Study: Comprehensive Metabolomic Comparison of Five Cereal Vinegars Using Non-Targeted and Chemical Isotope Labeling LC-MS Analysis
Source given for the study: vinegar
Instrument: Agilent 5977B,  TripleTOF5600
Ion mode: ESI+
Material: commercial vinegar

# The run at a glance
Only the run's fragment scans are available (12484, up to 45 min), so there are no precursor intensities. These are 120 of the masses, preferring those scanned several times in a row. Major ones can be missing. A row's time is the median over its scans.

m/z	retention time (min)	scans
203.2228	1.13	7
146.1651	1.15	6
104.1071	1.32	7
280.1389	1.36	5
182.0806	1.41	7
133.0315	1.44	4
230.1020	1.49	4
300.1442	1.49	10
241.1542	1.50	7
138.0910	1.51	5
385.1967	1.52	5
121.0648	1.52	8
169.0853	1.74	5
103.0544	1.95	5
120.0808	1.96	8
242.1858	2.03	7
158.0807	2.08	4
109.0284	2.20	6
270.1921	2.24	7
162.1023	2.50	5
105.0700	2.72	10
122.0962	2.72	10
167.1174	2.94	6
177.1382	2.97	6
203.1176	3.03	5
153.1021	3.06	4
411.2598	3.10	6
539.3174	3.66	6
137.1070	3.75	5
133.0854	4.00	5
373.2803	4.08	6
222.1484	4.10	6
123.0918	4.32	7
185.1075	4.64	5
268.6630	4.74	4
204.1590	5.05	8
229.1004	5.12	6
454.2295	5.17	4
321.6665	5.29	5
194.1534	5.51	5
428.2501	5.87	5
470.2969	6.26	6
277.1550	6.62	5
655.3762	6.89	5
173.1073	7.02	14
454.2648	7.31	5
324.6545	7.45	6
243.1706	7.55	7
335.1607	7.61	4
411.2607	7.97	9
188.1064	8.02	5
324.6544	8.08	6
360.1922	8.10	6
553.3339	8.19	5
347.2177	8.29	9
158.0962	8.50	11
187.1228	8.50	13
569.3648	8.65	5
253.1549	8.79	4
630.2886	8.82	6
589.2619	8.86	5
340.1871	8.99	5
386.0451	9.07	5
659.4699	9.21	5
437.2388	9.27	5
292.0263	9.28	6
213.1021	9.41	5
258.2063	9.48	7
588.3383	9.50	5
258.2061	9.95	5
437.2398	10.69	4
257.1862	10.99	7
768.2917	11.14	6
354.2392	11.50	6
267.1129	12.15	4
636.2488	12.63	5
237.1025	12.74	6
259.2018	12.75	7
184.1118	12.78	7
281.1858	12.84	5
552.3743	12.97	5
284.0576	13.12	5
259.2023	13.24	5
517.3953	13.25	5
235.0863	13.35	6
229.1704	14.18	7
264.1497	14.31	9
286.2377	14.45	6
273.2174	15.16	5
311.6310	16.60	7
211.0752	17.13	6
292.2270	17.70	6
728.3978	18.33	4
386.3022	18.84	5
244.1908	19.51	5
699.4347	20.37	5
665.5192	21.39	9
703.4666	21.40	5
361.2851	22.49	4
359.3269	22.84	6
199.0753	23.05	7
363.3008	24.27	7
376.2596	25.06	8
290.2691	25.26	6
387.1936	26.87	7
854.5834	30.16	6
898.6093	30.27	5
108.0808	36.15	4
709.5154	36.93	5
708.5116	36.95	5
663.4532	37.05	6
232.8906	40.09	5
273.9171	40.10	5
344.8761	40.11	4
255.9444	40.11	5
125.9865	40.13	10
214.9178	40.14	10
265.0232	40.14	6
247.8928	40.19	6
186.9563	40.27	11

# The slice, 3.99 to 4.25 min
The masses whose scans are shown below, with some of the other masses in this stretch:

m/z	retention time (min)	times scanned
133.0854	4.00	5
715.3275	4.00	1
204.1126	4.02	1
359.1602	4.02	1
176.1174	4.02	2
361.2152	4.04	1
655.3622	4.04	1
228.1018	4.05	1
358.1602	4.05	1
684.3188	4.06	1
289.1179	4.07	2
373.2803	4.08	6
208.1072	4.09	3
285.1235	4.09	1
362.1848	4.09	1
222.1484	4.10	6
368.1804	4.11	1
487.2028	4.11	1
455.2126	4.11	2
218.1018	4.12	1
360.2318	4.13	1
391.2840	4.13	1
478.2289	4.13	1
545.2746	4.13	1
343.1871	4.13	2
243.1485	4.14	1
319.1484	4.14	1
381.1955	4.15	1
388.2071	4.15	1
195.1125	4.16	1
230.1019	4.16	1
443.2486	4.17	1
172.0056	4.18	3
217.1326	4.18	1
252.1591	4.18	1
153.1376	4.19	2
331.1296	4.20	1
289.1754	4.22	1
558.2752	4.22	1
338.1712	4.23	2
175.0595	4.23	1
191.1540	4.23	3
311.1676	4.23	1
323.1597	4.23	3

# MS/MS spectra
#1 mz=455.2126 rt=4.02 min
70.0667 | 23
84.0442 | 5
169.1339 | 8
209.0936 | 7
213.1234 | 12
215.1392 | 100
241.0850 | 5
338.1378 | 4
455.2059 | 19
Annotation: Likely formula C20H30N4O8 ([M+H]+, ion C20H31N4O8+).
Candidates for C20H30N4O8 [M+H]+, with the chance of each:
CC(C)C(NC(=O)C1CCCN1C(=O)C(CCC(=O)O)NC(=O)C1CCC(=O)N1)C(=O)O (in silico) (0.20)
other (0.80)
Annotated peaks:
m/z 84.0442 C4H6NO+
m/z 169.1339 C9H17N2O+
m/z 209.0936 C10H13N2O3+
m/z 213.1234 C10H17N2O3+
m/z 215.1392 C10H19N2O3+
m/z 241.0850 C15H13O3+

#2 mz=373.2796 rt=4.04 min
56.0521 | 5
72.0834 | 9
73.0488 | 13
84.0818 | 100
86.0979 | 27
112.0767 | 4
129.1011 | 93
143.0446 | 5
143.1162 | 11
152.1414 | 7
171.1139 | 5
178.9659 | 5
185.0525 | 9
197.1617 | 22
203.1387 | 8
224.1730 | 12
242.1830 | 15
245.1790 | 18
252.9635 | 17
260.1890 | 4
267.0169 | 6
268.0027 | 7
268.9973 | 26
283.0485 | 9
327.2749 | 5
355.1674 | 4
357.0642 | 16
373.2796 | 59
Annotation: [M+H]+ of C18H36N4O4; a weak lead is Leu-Lys-Leu, CC(C)CC(N)C(=O)NC(CCCCN)C(=O)NC(CC(C)C)C(=O)O or something close to it. Likely class: Polypeptides. This scan alone may not settle the call.
Annotated peaks:
m/z 84.0818 C5H10N+
m/z 112.0767 C6H10NO+
m/z 129.1011 C6H13N2O+
m/z 143.0446 C5H7N2O3+
m/z 171.1139 C8H15N2O2+
m/z 203.1387 C9H19N2O3+
m/z 245.1790 C16H23NO+•
m/z 327.2749 C17H35N4O2+ (loss of CH2O2)
m/z 373.2796 precursor

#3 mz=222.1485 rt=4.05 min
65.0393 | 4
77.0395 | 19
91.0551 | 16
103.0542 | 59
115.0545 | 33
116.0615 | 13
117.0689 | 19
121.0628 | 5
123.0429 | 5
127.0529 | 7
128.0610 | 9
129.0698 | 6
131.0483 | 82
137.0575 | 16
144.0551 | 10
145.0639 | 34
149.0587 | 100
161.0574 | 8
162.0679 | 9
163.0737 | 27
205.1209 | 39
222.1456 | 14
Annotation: Ion formula C13H20NO2+; adduct and structure open. Likely class: Tetrahydroisoquinolines.
Annotated peaks:
m/z 65.0393 C5H5+
m/z 77.0395 C6H5+
m/z 91.0551 C7H7+
m/z 103.0542 C8H7+
m/z 115.0545 C9H7+
m/z 116.0615 C9H8+•
m/z 117.0689 C9H9+
m/z 123.0429 C7H7O2+ (loss of C6H13N)
m/z 129.0698 C10H9+
m/z 145.0639 C10H9O+
m/z 149.0587 C9H9O2+ (loss of C4H11N)
m/z 205.1209 C13H17O2+ (loss of NH3)

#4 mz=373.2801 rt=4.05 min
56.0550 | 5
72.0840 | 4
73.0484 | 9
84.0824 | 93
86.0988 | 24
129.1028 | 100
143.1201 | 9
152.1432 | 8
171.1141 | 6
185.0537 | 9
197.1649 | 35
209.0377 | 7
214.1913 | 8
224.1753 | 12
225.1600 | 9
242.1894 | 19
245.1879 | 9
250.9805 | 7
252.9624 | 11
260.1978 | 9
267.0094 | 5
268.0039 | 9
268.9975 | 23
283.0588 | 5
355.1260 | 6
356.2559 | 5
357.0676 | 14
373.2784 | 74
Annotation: Likely formula C18H36N4O4 ([M+H]+, ion C18H37N4O4+).
Annotated peaks:
m/z 129.1028 C6H13N2O+
m/z 152.1432 C10H18N+
m/z 171.1141 C8H15N2O2+
m/z 197.1649 C11H21N2O+
m/z 214.1913 C11H24N3O+
m/z 224.1753 C12H22N3O+
m/z 225.1600 C12H21N2O2+
m/z 242.1894 C17H24N+
m/z 260.1978 C12H26N3O3+
m/z 356.2559 C18H34N3O4+ (loss of NH3)
m/z 373.2784 precursor

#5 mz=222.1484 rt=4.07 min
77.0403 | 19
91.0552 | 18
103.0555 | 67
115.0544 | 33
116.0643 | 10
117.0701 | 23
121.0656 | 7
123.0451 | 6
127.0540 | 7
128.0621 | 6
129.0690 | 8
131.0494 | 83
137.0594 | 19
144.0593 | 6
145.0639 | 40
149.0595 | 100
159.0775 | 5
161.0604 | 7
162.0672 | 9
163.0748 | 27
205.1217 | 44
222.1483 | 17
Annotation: Ion formula C13H20NO2+; adduct and structure open. Likely class: Tetrahydroisoquinolines.
Annotated peaks:
m/z 91.0552 C7H7+
m/z 115.0544 C9H7+
m/z 117.0701 C9H9+
m/z 121.0656 C8H9O+
m/z 123.0451 C7H7O2+ (loss of C6H13N)
m/z 127.0540 C10H7+
m/z 129.0690 C10H9+
m/z 137.0594 C8H9O2+ (loss of C5H11N)
m/z 145.0639 C10H9O+
m/z 149.0595 C9H9O2+ (loss of C4H11N)
m/z 163.0748 C10H11O2+ (loss of C3H9N)
m/z 205.1217 C13H17O2+ (loss of NH3)
m/z 222.1483 precursor

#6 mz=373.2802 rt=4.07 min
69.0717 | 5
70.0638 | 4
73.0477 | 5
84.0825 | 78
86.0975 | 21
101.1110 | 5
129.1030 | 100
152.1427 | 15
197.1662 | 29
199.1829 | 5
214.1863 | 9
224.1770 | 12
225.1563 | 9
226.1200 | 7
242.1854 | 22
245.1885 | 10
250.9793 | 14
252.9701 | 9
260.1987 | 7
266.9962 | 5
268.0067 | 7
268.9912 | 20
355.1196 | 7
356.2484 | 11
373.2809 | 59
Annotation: Likely formula C18H36N4O4 ([M+H]+, ion C18H37N4O4+).
Annotated peaks:
m/z 86.0975 C5H12N+
m/z 129.1030 C6H13N2O+
m/z 152.1427 C10H18N+
m/z 197.1662 C11H21N2O+
m/z 225.1563 C7H21N4O4+
m/z 242.1854 C12H24N3O2+
m/z 373.2809 precursor

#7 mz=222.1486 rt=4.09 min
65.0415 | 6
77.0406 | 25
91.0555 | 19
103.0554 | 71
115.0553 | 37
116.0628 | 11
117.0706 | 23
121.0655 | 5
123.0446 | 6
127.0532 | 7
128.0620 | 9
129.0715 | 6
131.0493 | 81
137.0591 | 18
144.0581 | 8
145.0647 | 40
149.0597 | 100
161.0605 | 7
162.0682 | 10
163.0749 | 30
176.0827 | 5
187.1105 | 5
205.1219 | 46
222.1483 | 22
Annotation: Ion formula C13H20NO2+; adduct and structure open. Likely class: Tetrahydroisoquinolines.
Annotated peaks:
m/z 103.0554 C8H7+
m/z 115.0553 C9H7+
m/z 116.0628 C9H8+•
m/z 117.0706 C9H9+
m/z 121.0655 C8H9O+
m/z 123.0446 C7H7O2+ (loss of C6H13N)
m/z 127.0532 C10H7+
m/z 137.0591 C8H9O2+ (loss of C5H11N)
m/z 145.0647 C10H9O+
m/z 149.0597 C9H9O2+ (loss of C4H11N)
m/z 162.0682 C10H10O2+•
m/z 163.0749 C10H11O2+ (loss of C3H9N)
m/z 187.1105 C13H15O+ (loss of H2O + NH3)
m/z 205.1219 C13H17O2+ (loss of NH3)
m/z 222.1483 precursor

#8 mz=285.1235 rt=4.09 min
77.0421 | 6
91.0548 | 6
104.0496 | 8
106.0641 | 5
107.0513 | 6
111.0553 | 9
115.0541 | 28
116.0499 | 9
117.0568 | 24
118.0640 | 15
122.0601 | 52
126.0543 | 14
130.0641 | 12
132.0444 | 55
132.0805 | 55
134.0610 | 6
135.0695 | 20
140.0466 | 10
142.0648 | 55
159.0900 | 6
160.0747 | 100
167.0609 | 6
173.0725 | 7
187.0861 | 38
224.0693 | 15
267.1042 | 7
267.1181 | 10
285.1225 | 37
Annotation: Likely formula C16H16N2O3 ([M+H]+, ion C16H17N2O3+).
Annotated peaks:
m/z 91.0548 C7H7+
m/z 104.0496 C7H6N+
m/z 106.0641 C7H8N+
m/z 111.0553 C5H7N2O+
m/z 115.0541 C9H7+
m/z 116.0499 C8H6N+
m/z 117.0568 C8H7N+•
m/z 118.0640 C8H8N+
m/z 122.0601 C7H8NO+
m/z 126.0543 C6H8NO2+
m/z 130.0641 C9H8N+
m/z 132.0444 C8H6NO+
m/z 132.0805 C9H10N+
m/z 134.0610 C8H8NO+
m/z 140.0466 C7H8O3+•
m/z 142.0648 C10H8N+
m/z 160.0747 C10H10NO+
m/z 167.0609 C11H7N2+
m/z 187.0861 C11H11N2O+ (loss of C5H6O2)
m/z 224.0693 C14H10NO2+ (loss of C2H7NO)
m/z 285.1225 precursor

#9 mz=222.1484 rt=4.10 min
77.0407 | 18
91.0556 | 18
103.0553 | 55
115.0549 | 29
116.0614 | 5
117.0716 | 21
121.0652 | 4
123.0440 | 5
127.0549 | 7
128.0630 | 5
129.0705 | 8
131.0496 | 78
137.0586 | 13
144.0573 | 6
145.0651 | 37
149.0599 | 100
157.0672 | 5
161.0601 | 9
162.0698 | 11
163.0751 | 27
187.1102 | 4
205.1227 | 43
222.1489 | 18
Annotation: Ion formula C13H20NO2+; adduct and structure open. Likely class: Tetrahydroisoquinolines.
Annotated peaks:
m/z 103.0553 C8H7+
m/z 115.0549 C9H7+
m/z 121.0652 C8H9O+
m/z 123.0440 C7H7O2+ (loss of C6H13N)
m/z 127.0549 C10H7+
m/z 129.0705 C10H9+
m/z 137.0586 C8H9O2+ (loss of C5H11N)
m/z 145.0651 C10H9O+
m/z 149.0599 C9H9O2+ (loss of C4H11N)
m/z 163.0751 C10H11O2+ (loss of C3H9N)
m/z 205.1227 C13H17O2+ (loss of NH3)
m/z 222.1489 precursor

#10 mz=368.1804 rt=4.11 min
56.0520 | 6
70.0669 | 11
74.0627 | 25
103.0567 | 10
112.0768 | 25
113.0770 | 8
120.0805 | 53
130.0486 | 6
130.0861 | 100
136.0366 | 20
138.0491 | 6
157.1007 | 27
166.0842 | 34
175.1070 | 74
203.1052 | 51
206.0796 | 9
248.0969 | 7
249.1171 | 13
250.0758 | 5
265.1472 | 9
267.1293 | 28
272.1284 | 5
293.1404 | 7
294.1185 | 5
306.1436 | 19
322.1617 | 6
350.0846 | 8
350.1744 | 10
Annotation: Likely formula C17H25N3O6 ([M+H]+, ion C17H26N3O6+). Likely class: Polypeptides.
Candidates for C17H25N3O6 [M+H]+, with the chance of each:
Thr-Thr-Phe, CC(O)C(N)C(=O)NC(C(=O)NC(Cc1ccccc1)C(=O)O)C(C)O (0.52)
other (0.48)
Annotated peaks:
m/z 112.0768 C6H10NO+
m/z 120.0805 C8H10N+
m/z 130.0861 C6H12NO2+
m/z 157.1007 C12H13+
m/z 175.1070 C7H15N2O3+
m/z 272.1284 C16H18NO3+
m/z 293.1404 C16H21O5+ (loss of CH5N3O)
m/z 306.1436 C15H20N3O4+ (loss of C2H6O2)

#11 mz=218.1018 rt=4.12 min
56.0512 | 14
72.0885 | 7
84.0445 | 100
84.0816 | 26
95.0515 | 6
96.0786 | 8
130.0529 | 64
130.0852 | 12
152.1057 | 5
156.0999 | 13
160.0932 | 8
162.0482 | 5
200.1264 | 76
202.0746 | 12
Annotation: Best ion formula, uncertain: C9H16NO5+. Another ion of the same compound would help confirm this. Much of the strong signal is not assigned to this ion.

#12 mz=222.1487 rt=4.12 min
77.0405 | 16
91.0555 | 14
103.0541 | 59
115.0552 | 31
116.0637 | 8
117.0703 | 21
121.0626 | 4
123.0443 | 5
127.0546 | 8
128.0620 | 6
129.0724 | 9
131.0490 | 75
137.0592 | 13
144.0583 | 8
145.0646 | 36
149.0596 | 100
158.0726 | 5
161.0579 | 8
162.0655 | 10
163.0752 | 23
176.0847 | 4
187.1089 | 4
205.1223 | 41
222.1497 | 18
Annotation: Ion formula C13H20NO2+; adduct and structure open. Likely class: Tetrahydroisoquinolines.
Annotated peaks:
m/z 91.0555 C7H7+
m/z 103.0541 C8H7+
m/z 115.0552 C9H7+
m/z 117.0703 C9H9+
m/z 123.0443 C7H7O2+ (loss of C6H13N)
m/z 127.0546 C10H7+
m/z 137.0592 C8H9O2+ (loss of C5H11N)
m/z 145.0646 C10H9O+
m/z 149.0596 C9H9O2+ (loss of C4H11N)
m/z 163.0752 C10H11O2+ (loss of C3H9N)
m/z 205.1223 C13H17O2+ (loss of NH3)
m/z 222.1497 precursor

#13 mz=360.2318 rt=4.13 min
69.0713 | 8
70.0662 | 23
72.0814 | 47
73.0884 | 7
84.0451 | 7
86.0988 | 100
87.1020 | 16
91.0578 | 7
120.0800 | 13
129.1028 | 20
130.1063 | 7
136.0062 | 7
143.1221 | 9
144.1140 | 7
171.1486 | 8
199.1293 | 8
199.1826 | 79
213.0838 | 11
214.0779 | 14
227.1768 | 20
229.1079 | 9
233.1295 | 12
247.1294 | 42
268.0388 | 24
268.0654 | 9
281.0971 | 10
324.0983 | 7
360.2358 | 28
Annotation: Best ion formula, uncertain: C16H31N4O5+. What was isolated is the M+1 isotope of that ion.

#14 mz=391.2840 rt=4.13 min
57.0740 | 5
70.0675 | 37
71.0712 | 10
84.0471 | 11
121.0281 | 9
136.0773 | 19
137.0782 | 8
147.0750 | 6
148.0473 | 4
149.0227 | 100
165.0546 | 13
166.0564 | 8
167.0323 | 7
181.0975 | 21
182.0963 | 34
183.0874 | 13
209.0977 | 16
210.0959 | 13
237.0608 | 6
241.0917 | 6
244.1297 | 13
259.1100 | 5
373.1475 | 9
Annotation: [M+H]+ of C24H38O4; a weak lead is Dioctyl Phthalate, CCCCCCCCOC(=O)c1ccccc1C(=O)OCCCCCCCC or something close to it. Much of the strong signal is not assigned to this ion.

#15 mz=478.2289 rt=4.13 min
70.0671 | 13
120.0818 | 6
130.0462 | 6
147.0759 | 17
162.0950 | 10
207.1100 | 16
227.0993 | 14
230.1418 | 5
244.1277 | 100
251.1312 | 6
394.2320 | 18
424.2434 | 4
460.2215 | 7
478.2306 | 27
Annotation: Likely formula C22H31N5O7 ([M+H]+, ion C22H32N5O7+).
Candidates for C22H31N5O7 [M+H]+, with the chance of each:
NC(=O)CCC(NC(=O)C1CCCN1C(=O)C(Cc1ccccc1)NC(=O)C(N)CO)C(=O)O (in silico) (0.05)
CC(N)C(=O)NC(Cc1ccc(O)cc1)C(=O)N1CCCC1C(=O)NC(CCC(N)=O)C(=O)O (in silico) (0.05)
NC(=O)CCC(NC(=O)C1CCCN1C(=O)C(CO)NC(=O)C(N)Cc1ccccc1)C(=O)O (in silico) (0.04)
other (0.86)
Annotated peaks:
m/z 120.0818 C8H10N+
m/z 147.0759 C5H11N2O3+
m/z 227.0993 C5H15N4O6+
m/z 244.1277 C10H18N3O4+
m/z 394.2320 C20H32N3O5+ (loss of C2N2O2)
m/z 460.2215 C22H30N5O6+ (loss of H2O)
m/z 478.2306 precursor

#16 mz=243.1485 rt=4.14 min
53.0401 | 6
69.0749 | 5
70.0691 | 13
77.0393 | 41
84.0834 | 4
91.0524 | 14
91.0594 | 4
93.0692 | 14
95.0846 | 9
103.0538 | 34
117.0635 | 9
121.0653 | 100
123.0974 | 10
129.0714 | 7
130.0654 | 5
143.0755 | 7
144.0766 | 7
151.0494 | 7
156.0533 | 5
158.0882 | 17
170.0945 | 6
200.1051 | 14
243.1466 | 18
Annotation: Likely formula C15H18N2O ([M+H]+, ion C15H19N2O+).
Annotated peaks:
m/z 77.0393 C6H5+
m/z 93.0692 C7H9+
m/z 95.0846 C7H11+
m/z 103.0538 C8H7+
m/z 121.0653 C8H9O+
m/z 130.0654 C9H8N+
m/z 243.1466 precursor

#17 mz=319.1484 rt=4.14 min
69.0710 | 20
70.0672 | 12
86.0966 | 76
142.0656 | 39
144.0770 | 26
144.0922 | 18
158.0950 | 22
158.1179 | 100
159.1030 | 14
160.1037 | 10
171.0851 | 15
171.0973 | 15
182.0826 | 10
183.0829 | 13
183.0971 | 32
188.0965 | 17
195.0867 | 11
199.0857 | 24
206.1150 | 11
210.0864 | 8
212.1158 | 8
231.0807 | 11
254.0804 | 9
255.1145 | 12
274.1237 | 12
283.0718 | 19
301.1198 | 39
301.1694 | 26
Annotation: Small ions: 142.0656 C10H8N+, 86.0966 C5H12N+, 69.0710 C5H9+. Possible markers: 86.0966 (leucine or isoleucine immonium).

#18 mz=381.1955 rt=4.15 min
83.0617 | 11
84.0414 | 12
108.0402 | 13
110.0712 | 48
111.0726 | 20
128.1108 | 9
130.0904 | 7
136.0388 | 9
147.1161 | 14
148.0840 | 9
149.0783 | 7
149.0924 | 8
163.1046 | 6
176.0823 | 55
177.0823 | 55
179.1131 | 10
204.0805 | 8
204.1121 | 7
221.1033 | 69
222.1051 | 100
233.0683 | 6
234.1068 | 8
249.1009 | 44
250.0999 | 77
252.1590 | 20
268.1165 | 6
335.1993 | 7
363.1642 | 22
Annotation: Best ion formula, uncertain: C17H26N5O5+. What was isolated is the M+1 isotope of that ion.

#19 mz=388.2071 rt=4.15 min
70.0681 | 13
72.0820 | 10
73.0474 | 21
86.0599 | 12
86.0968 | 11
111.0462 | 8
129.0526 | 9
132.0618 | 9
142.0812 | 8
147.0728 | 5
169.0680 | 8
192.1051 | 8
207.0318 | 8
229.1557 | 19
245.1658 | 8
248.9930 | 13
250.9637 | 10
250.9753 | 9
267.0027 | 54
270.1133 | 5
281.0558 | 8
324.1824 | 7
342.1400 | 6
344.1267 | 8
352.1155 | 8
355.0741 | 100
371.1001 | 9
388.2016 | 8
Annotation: Small ions: 86.0968 C5H12N+, 86.0599 C4H8NO+, 72.0820 C4H10N+.

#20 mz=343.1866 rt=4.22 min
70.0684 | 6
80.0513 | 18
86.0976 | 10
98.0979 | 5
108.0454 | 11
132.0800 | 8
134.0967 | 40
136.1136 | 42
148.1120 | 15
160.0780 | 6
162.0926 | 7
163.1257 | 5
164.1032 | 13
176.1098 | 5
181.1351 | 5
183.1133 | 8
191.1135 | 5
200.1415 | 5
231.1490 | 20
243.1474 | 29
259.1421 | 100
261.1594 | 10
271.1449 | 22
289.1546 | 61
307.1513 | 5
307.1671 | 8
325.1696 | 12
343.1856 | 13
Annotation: Best ion formula, uncertain: C16H27N2O6+. This scan alone may not settle the call.
Annotated peaks:
m/z 86.0976 C5H12N+
m/z 108.0454 C6H6NO+
m/z 132.0800 C9H10N+
m/z 134.0967 C9H12N+
m/z 148.1120 C10H14N+
m/z 162.0926 C10H12NO+
m/z 183.1133 C9H15N2O2+
m/z 231.1490 C14H19N2O+
m/z 261.1594 C15H21N2O2+
m/z 271.1449 C16H19N2O2+
m/z 289.1546 C16H21N2O3+ (loss of 3 H2O)
m/z 307.1671 C16H23N2O4+ (loss of 2 H2O)
m/z 343.1856 precursor

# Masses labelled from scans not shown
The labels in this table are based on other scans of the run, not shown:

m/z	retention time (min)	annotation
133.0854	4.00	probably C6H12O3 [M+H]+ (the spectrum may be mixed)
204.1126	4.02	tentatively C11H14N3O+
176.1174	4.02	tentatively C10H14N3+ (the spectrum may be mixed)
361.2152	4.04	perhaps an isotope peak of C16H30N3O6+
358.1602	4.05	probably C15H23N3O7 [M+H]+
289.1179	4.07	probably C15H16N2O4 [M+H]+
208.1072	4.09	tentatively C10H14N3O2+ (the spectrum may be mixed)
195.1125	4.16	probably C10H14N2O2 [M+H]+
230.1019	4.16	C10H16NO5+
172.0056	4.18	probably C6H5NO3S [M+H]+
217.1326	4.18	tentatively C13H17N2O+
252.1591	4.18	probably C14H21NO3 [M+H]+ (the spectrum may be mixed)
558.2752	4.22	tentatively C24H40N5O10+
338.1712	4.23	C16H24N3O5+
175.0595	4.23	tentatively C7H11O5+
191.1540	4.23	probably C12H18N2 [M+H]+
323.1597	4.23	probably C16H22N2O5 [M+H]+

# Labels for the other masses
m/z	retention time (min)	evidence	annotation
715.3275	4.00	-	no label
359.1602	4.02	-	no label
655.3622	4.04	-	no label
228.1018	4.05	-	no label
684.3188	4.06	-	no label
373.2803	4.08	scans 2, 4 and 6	tentatively Leu-Lys-Leu or an isomer, C18H36N4O4 [M+H]+
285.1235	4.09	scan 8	probably C16H16N2O3 [M+H]+
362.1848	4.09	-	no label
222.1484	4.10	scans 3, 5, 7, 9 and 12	C13H20NO2+
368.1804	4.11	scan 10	probably C17H25N3O6 [M+H]+
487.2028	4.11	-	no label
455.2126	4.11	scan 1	probably C20H30N4O8 [M+H]+
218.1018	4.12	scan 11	tentatively C9H16NO5+ (the spectrum may be mixed)
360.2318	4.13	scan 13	perhaps an isotope peak of C16H31N4O5+
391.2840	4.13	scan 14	tentatively Dioctyl Phthalate or an isomer, C24H38O4 [M+H]+ (the spectrum may be mixed), usually a lab contaminant
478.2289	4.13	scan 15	probably C22H31N5O7 [M+H]+
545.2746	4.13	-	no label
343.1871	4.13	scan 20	tentatively C16H27N2O6+
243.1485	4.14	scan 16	probably C15H18N2O [M+H]+
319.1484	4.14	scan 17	no label
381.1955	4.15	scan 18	perhaps an isotope peak of C17H26N5O5+
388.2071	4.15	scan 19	no label
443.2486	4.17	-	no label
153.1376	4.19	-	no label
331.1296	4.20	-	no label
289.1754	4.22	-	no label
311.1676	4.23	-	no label